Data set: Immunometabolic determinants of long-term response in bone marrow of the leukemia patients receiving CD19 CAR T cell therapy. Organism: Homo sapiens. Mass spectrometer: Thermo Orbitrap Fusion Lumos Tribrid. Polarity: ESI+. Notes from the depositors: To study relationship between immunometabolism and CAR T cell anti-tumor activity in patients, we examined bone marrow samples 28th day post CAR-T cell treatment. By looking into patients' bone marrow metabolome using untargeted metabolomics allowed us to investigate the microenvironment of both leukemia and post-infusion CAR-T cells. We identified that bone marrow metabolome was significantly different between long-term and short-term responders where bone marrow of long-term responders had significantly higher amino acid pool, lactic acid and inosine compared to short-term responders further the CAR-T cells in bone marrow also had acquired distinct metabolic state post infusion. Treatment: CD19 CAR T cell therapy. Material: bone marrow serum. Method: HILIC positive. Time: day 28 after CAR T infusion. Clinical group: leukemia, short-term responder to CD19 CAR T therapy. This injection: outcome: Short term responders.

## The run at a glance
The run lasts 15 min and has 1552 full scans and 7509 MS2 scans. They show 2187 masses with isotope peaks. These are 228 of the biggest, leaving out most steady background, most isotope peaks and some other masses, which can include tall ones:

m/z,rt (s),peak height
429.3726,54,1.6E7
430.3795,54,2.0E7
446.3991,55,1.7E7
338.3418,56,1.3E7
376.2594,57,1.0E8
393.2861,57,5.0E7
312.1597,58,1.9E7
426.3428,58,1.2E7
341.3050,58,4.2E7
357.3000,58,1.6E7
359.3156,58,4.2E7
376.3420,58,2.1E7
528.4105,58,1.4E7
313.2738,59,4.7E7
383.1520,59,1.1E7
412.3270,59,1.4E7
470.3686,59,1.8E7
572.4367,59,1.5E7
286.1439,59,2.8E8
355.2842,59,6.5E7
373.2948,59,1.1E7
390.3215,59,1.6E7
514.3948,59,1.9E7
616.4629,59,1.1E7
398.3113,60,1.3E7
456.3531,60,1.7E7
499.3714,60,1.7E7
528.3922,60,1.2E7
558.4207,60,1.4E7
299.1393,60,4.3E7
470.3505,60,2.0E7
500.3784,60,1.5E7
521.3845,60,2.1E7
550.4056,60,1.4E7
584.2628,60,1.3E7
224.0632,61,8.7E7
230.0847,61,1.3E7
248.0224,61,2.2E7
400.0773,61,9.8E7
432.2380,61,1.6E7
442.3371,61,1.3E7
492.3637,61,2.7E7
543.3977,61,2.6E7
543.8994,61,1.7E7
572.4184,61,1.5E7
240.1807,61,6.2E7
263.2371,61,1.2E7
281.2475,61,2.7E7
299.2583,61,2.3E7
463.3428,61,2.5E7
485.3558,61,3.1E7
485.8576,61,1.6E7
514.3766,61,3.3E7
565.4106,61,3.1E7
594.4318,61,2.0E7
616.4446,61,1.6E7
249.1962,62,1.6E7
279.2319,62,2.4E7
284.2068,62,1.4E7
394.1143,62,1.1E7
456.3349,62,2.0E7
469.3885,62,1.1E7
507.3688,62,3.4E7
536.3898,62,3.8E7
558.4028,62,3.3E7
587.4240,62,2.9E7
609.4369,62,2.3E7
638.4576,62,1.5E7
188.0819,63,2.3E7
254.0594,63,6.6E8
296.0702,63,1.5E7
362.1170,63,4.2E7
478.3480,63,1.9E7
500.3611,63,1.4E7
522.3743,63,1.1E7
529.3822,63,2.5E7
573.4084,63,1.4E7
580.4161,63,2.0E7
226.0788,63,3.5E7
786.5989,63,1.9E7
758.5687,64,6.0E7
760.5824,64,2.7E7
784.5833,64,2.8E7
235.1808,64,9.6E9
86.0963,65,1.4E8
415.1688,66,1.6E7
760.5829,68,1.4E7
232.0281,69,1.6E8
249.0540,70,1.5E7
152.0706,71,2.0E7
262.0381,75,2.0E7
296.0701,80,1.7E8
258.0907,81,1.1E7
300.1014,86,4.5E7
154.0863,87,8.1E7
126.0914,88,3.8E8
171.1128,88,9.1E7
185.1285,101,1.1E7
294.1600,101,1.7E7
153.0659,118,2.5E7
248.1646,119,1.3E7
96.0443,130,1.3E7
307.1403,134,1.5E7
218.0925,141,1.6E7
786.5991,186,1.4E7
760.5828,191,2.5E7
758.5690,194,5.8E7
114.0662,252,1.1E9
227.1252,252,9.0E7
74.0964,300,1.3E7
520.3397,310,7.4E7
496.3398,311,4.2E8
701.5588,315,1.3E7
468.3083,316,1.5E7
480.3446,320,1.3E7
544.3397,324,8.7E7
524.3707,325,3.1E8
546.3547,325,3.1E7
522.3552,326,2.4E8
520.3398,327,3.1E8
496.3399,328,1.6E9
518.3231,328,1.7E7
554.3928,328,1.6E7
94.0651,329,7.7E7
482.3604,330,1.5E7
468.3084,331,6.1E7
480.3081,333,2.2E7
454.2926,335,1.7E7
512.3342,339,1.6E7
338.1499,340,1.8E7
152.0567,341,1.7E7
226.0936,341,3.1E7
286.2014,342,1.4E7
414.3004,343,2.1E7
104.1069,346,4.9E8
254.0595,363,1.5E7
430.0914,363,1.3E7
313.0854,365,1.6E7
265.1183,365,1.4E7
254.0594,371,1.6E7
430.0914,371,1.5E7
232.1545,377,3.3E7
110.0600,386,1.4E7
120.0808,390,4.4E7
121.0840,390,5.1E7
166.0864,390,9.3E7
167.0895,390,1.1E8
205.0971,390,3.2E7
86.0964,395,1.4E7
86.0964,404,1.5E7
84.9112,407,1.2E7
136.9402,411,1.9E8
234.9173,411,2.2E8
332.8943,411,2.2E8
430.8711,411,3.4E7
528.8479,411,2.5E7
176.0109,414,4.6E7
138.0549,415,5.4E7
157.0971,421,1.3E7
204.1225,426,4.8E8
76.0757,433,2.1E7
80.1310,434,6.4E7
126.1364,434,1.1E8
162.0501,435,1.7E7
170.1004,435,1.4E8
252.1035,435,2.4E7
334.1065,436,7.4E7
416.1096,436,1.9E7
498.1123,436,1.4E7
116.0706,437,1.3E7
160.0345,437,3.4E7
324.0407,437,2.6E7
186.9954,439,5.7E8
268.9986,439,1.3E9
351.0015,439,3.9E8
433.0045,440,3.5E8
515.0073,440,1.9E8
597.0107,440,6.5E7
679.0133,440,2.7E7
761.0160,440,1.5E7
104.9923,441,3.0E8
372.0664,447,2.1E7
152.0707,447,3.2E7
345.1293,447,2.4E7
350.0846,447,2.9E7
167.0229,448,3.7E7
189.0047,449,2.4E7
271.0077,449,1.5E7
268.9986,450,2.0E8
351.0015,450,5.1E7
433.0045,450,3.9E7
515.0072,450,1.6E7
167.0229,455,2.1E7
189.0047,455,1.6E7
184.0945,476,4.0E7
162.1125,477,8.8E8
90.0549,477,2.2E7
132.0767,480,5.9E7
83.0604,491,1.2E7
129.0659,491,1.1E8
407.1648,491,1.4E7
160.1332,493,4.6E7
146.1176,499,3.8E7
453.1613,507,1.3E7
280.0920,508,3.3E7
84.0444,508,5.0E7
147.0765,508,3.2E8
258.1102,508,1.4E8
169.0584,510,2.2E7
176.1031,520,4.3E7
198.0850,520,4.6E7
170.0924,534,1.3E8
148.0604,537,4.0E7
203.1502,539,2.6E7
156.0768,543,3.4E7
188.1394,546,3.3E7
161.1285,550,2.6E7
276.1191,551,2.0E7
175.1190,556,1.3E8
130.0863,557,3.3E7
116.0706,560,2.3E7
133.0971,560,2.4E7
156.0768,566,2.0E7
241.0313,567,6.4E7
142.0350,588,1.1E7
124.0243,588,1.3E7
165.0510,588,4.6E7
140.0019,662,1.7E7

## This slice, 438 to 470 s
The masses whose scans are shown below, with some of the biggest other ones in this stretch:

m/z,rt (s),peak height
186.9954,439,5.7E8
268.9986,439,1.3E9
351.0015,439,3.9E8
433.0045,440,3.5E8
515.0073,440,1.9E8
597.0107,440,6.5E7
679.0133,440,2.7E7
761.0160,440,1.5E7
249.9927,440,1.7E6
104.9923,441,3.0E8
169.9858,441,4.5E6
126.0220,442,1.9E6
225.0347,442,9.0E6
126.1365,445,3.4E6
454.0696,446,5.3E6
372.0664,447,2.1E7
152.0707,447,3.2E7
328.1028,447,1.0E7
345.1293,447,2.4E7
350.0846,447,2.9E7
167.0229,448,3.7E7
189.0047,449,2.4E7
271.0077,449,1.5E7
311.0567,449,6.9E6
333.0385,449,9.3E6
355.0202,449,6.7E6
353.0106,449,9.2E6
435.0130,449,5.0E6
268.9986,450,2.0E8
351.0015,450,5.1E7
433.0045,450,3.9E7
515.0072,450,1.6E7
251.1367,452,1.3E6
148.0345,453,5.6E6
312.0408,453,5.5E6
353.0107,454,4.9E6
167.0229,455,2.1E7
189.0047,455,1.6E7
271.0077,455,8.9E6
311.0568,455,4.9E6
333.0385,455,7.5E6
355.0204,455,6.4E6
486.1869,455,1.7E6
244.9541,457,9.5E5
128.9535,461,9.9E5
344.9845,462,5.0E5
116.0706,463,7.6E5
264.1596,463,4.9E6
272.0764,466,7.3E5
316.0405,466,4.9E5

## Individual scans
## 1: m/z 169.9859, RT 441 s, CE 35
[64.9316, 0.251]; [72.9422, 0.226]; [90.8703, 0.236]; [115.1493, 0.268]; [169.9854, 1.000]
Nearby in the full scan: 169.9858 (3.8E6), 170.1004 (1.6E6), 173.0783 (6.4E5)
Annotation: Likely inorganic or metal-containing ion.

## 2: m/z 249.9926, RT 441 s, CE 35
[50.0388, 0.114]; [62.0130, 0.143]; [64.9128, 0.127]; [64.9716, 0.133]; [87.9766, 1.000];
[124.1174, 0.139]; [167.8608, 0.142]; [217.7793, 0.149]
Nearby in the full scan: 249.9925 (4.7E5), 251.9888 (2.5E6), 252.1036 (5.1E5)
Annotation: Likely inorganic or metal-containing ion.

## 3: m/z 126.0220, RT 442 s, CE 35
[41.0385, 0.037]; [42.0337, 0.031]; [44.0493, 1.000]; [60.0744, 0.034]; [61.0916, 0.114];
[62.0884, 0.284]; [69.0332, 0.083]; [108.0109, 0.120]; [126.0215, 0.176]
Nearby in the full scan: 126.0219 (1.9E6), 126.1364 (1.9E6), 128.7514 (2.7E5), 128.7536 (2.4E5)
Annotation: [M+H]+ of C2H7NO3S: Taurine, NCCS(=O)(=O)O. Likely class: Organic sulfonic acids and derivatives.
Assigned peaks:
- 44.0493: C2H6N+ loss of H2O3S
- 108.0109: C2H6NO2S+ loss of H2O
- 126.0215: C2H8NO3S+ precursor
Ranked candidates for C2H7NO3S [M+H]+:
- 0.96 Taurine, NCCS(=O)(=O)O
- 0.04 not listed

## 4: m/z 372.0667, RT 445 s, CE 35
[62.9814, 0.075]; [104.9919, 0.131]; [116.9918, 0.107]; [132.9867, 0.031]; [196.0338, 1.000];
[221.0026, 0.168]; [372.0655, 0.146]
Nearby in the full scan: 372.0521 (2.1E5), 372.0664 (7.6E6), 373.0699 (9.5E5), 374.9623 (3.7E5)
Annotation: Precursor loses C6H8O6 to 196.0338.

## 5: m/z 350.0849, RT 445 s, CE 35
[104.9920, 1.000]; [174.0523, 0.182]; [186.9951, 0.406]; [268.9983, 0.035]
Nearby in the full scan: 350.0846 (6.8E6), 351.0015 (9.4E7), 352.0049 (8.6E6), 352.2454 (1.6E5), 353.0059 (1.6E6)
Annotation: Ion formula C14H17NNaO8+; adduct and structure open. This ion alone may not settle the call. Some main peaks are unassigned, so the spectrum may be mixed.

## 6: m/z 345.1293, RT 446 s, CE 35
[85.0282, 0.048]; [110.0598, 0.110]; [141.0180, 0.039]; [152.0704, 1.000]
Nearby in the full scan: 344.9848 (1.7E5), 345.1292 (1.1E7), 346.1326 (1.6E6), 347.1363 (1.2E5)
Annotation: Elutes with scan 5, and together they fit one molecule, C14H17NO8, as [M+Na]+ there and [M+NH4]+ here. Acetaminophen glucuronide, CC(=O)Nc1ccc(OC2OC(C(=O)O)C(O)C(O)C2O)cc1 or a close isomer (C14H17NO8, [M+NH4]+).
Assigned peaks:
- 85.0282: C4H5O2+
- 110.0598: C6H8NO+
- 152.0704: C8H10NO2+
Ranked candidates for C14H17NO8 [M+NH4]+:
- 0.48 Acetaminophen glucuronide, CC(=O)Nc1ccc(OC2OC(C(=O)O)C(O)C(O)C2O)cc1
- 0.52 not listed

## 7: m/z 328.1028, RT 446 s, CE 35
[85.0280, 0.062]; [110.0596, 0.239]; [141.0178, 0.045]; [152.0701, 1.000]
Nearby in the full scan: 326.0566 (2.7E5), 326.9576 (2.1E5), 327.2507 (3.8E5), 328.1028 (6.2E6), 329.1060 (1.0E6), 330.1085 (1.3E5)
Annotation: Appears at about the same time as scan 6, and the two masses fit one molecule, C14H17NO8, as [M+NH4]+ there and [M+H]+ here. [M+H]+, C14H17NO8, CC(=O)Nc1ccc(OC2OC(C(=O)O)C(O)C(O)C2O)cc1, Acetaminophen glucuronide [level 2] Regioisomers cannot be ruled out by MS2.
Assigned peaks:
- 85.0280: C4H5O2+
- 110.0596: C6H8NO+
- 141.0178: C6H5O4+
- 152.0701: C8H10NO2+

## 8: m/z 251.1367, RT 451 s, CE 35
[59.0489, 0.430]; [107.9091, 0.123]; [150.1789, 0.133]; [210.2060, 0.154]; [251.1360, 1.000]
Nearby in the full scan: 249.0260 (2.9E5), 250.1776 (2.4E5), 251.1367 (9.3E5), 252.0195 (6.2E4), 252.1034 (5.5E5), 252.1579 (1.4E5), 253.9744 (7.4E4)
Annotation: Ion formula C11H20N2NaO3+; adduct and structure open. This ion alone may not settle the call.
Assigned peaks:
- 59.0489: C3H7O+
- 251.1360: C11H20N2NaO3+ precursor

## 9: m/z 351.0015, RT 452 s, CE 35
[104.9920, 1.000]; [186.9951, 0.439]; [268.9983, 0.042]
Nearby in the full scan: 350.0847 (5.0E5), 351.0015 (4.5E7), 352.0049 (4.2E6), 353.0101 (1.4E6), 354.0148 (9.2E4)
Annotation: Reads as salt cluster ion (C8H12O8Na5+).

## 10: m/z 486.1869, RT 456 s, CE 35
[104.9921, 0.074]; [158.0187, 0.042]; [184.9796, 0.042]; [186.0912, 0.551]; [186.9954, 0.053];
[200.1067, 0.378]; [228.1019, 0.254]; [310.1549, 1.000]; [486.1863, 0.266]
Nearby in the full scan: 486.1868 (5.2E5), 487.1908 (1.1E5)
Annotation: Tentatively Cc1nccn1CC1CCc2c(c3cccc(OC4OC(C(=O)O)C(O)C(O)C4O)c3n2C)C1=O or a related isomer (C24H27N3O8, [M+H]+).
Assigned peaks:
- 158.0187: C4H4N3O4+
- 186.0912: C12H12NO+
- 200.1067: C13H14NO+
- 228.1019: C14H14NO2+
- 310.1549: C18H20N3O2+
- 486.1863: C24H28N3O8+ precursor
Ranked candidates for C24H27N3O8 [M+H]+:
- 0.36 Cc1nccn1CC1CCc2c(c3cccc(OC4OC(C(=O)O)C(O)C(O)C4O)c3n2C)C1=O
- 0.64 not listed

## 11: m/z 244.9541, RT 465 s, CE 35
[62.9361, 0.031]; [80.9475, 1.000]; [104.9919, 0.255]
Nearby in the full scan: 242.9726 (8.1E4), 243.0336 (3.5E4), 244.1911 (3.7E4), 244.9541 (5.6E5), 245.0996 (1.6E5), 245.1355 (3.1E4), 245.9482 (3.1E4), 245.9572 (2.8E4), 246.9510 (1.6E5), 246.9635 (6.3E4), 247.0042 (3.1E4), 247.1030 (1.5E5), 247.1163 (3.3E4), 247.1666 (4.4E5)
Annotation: Likely inorganic or metal-containing ion.

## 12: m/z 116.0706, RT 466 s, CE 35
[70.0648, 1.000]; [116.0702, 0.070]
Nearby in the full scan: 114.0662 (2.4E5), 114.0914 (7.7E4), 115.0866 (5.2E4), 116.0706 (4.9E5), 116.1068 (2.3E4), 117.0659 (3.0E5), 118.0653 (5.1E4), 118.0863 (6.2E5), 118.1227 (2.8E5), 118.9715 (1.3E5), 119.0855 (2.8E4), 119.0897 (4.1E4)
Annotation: Likely formula C5H9NO2 ([M+H]+, ion C5H10NO2+).
Assigned peaks:
- 70.0648: C4H8N+ loss of CH2O2
- 116.0702: C5H10NO2+ precursor
Ranked candidates for C5H9NO2 [M+H]+:
- 0.32 Proline, O=C(O)C1CCCN1
- 0.68 not listed

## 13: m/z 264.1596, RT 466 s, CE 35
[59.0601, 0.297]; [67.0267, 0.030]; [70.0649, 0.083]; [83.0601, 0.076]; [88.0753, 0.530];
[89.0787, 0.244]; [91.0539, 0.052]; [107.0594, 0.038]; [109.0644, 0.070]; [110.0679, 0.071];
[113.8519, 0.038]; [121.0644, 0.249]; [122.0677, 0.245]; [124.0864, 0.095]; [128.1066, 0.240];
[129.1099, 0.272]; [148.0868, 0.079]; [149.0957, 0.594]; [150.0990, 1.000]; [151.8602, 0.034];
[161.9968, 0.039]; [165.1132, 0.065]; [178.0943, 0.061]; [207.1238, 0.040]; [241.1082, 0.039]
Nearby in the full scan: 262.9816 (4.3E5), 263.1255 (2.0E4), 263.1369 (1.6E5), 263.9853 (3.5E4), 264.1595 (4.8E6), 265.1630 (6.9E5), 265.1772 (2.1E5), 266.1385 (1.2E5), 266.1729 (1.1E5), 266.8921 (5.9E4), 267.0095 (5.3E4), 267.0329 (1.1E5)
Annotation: Likely formula C15H21NO3 ([M+H]+, ion C15H22NO3+). Some main peaks are unassigned, so the spectrum may be mixed.

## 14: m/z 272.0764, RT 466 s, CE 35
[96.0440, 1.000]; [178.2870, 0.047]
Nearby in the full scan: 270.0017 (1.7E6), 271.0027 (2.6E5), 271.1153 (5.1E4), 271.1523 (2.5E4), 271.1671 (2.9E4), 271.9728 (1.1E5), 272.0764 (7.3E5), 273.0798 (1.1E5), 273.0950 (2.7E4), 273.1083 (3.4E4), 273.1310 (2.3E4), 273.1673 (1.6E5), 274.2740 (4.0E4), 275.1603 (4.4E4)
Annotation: Best ion formula, uncertain: C11H14NO7+.
Assigned peaks:
- 96.0440: C5H6NO+
Ranked candidates for C11H13NO7 [M+H]+:
- 0.23 3-hydroxypyridine glucuronide, O=C(O)C1OC(Oc2cccnc2)C(O)C(O)C1O
- 0.77 not listed

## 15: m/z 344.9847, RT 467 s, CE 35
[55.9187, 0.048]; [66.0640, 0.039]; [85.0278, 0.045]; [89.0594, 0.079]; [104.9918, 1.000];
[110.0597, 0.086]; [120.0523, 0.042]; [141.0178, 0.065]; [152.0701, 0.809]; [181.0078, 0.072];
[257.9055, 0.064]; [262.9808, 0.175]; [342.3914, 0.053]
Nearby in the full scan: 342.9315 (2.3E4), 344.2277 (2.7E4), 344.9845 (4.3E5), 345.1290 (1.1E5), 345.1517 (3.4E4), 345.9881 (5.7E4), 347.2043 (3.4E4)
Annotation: Fragments with one fitting formula: 141.0178 C6H5O4+, 110.0597 C6H8NO+, 89.0594 C4H9O2+.

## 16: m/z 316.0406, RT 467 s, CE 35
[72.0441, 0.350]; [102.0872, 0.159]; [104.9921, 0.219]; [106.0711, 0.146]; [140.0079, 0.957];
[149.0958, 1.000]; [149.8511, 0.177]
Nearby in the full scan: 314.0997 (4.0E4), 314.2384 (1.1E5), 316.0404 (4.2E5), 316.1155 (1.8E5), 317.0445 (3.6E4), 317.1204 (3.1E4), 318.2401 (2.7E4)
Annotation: Precursor loses C6H8O6 to 140.0079. Fragments with one fitting formula: 72.0441 C3H6NO+. Tentative formulas, best first: C6H16NNaO10P+, score 0.13.

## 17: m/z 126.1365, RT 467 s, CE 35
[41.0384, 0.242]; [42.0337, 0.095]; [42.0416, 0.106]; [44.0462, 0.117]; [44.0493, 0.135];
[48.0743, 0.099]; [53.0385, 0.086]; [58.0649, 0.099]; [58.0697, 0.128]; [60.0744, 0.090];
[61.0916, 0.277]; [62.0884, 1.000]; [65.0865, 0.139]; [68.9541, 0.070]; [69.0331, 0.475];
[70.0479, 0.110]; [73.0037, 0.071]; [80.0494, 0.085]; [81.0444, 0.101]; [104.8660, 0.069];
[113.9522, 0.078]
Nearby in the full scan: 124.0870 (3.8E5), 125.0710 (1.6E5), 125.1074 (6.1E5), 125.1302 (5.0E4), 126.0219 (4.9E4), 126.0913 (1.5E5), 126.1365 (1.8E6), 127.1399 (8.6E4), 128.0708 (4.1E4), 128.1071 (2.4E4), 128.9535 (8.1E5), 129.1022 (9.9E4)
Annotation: Unknown.

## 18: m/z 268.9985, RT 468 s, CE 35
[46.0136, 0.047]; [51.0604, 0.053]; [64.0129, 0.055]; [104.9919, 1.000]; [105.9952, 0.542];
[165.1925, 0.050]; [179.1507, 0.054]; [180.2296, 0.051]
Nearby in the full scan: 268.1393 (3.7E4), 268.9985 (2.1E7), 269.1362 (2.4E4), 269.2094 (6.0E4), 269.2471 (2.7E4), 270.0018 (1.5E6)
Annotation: Reads as salt cluster ion (C6H9O6Na4+). This scan alone may not settle the call.

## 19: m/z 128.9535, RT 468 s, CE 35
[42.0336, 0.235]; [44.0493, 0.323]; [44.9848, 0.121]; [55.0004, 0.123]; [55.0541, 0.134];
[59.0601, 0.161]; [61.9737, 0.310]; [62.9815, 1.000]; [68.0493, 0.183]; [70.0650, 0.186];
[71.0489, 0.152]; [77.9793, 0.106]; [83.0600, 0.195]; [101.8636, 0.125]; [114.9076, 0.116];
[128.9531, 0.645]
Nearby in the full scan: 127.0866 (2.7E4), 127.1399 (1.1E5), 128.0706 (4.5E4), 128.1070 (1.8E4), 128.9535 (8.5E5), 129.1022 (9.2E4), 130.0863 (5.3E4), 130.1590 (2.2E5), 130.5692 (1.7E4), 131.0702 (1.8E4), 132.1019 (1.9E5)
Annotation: No annotation.

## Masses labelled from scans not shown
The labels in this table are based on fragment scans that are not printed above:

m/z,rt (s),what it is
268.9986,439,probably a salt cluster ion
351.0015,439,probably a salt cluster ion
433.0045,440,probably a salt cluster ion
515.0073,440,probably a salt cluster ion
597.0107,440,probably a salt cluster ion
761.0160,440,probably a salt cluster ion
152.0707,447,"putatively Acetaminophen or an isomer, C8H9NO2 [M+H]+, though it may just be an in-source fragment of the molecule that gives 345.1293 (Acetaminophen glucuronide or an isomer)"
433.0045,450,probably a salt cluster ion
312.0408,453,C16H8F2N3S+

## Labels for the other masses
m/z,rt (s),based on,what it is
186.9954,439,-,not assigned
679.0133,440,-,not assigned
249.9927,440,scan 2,probably an inorganic or metal-containing ion
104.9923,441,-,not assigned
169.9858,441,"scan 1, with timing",probably [M+2Na-H]+ of the molecule that gives 126.0220 (Taurine)
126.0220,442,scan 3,"Taurine, C2H7NO3S [M+H]+"
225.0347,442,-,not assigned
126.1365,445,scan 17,not assigned
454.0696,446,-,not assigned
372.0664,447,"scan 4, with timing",probably [M+2Na-H]+ of the molecule that gives 345.1293 (Acetaminophen glucuronide or an isomer)
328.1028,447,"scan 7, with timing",probably [M+H]+ of the molecule that gives 345.1293 (Acetaminophen glucuronide or an isomer)
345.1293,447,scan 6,"Acetaminophen glucuronide or an isomer, C14H17NO8 [M+NH4]+"
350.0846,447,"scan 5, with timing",probably [M+Na]+ of the molecule that gives 345.1293 (Acetaminophen glucuronide or an isomer)
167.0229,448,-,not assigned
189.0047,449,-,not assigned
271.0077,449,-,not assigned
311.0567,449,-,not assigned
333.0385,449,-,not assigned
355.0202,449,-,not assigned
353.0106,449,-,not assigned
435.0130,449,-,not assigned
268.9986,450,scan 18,probably a salt cluster ion
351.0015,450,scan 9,probably a salt cluster ion
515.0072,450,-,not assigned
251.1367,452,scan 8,probably C11H20N2NaO3+
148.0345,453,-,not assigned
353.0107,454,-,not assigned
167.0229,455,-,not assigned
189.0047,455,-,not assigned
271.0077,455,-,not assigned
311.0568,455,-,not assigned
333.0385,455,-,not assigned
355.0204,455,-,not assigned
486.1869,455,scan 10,"tentatively Cc1nccn1CC1CCc2c(c3cccc(OC4OC(C(=O)O)C(O)C(O)C4O)c3n2C)C1=O or an isomer, C24H27N3O8 [M+H]+"
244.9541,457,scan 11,probably an inorganic or metal-containing ion
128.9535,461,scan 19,not assigned
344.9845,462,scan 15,not assigned
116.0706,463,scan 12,probably C5H9NO2 [M+H]+
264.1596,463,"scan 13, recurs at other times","probably C15H21NO3 [M+H]+ (the spectrum may be mixed) (perhaps background, or a peak's tail)"
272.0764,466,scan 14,tentatively C11H14NO7+
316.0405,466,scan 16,not assigned

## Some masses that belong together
- At 442 s, 2 masses probably come from one molecule, Taurine (C2H7NO3S): 126.0220 [M+H]+ and 169.9858 [M+2Na-H]+.
- At 447 s, 4 masses probably come from one molecule, Acetaminophen glucuronide or an isomer (C14H17NO8): 345.1293 [M+NH4]+, 328.1028 [M+H]+, 350.0846 [M+Na]+ and 372.0664 [M+2Na-H]+.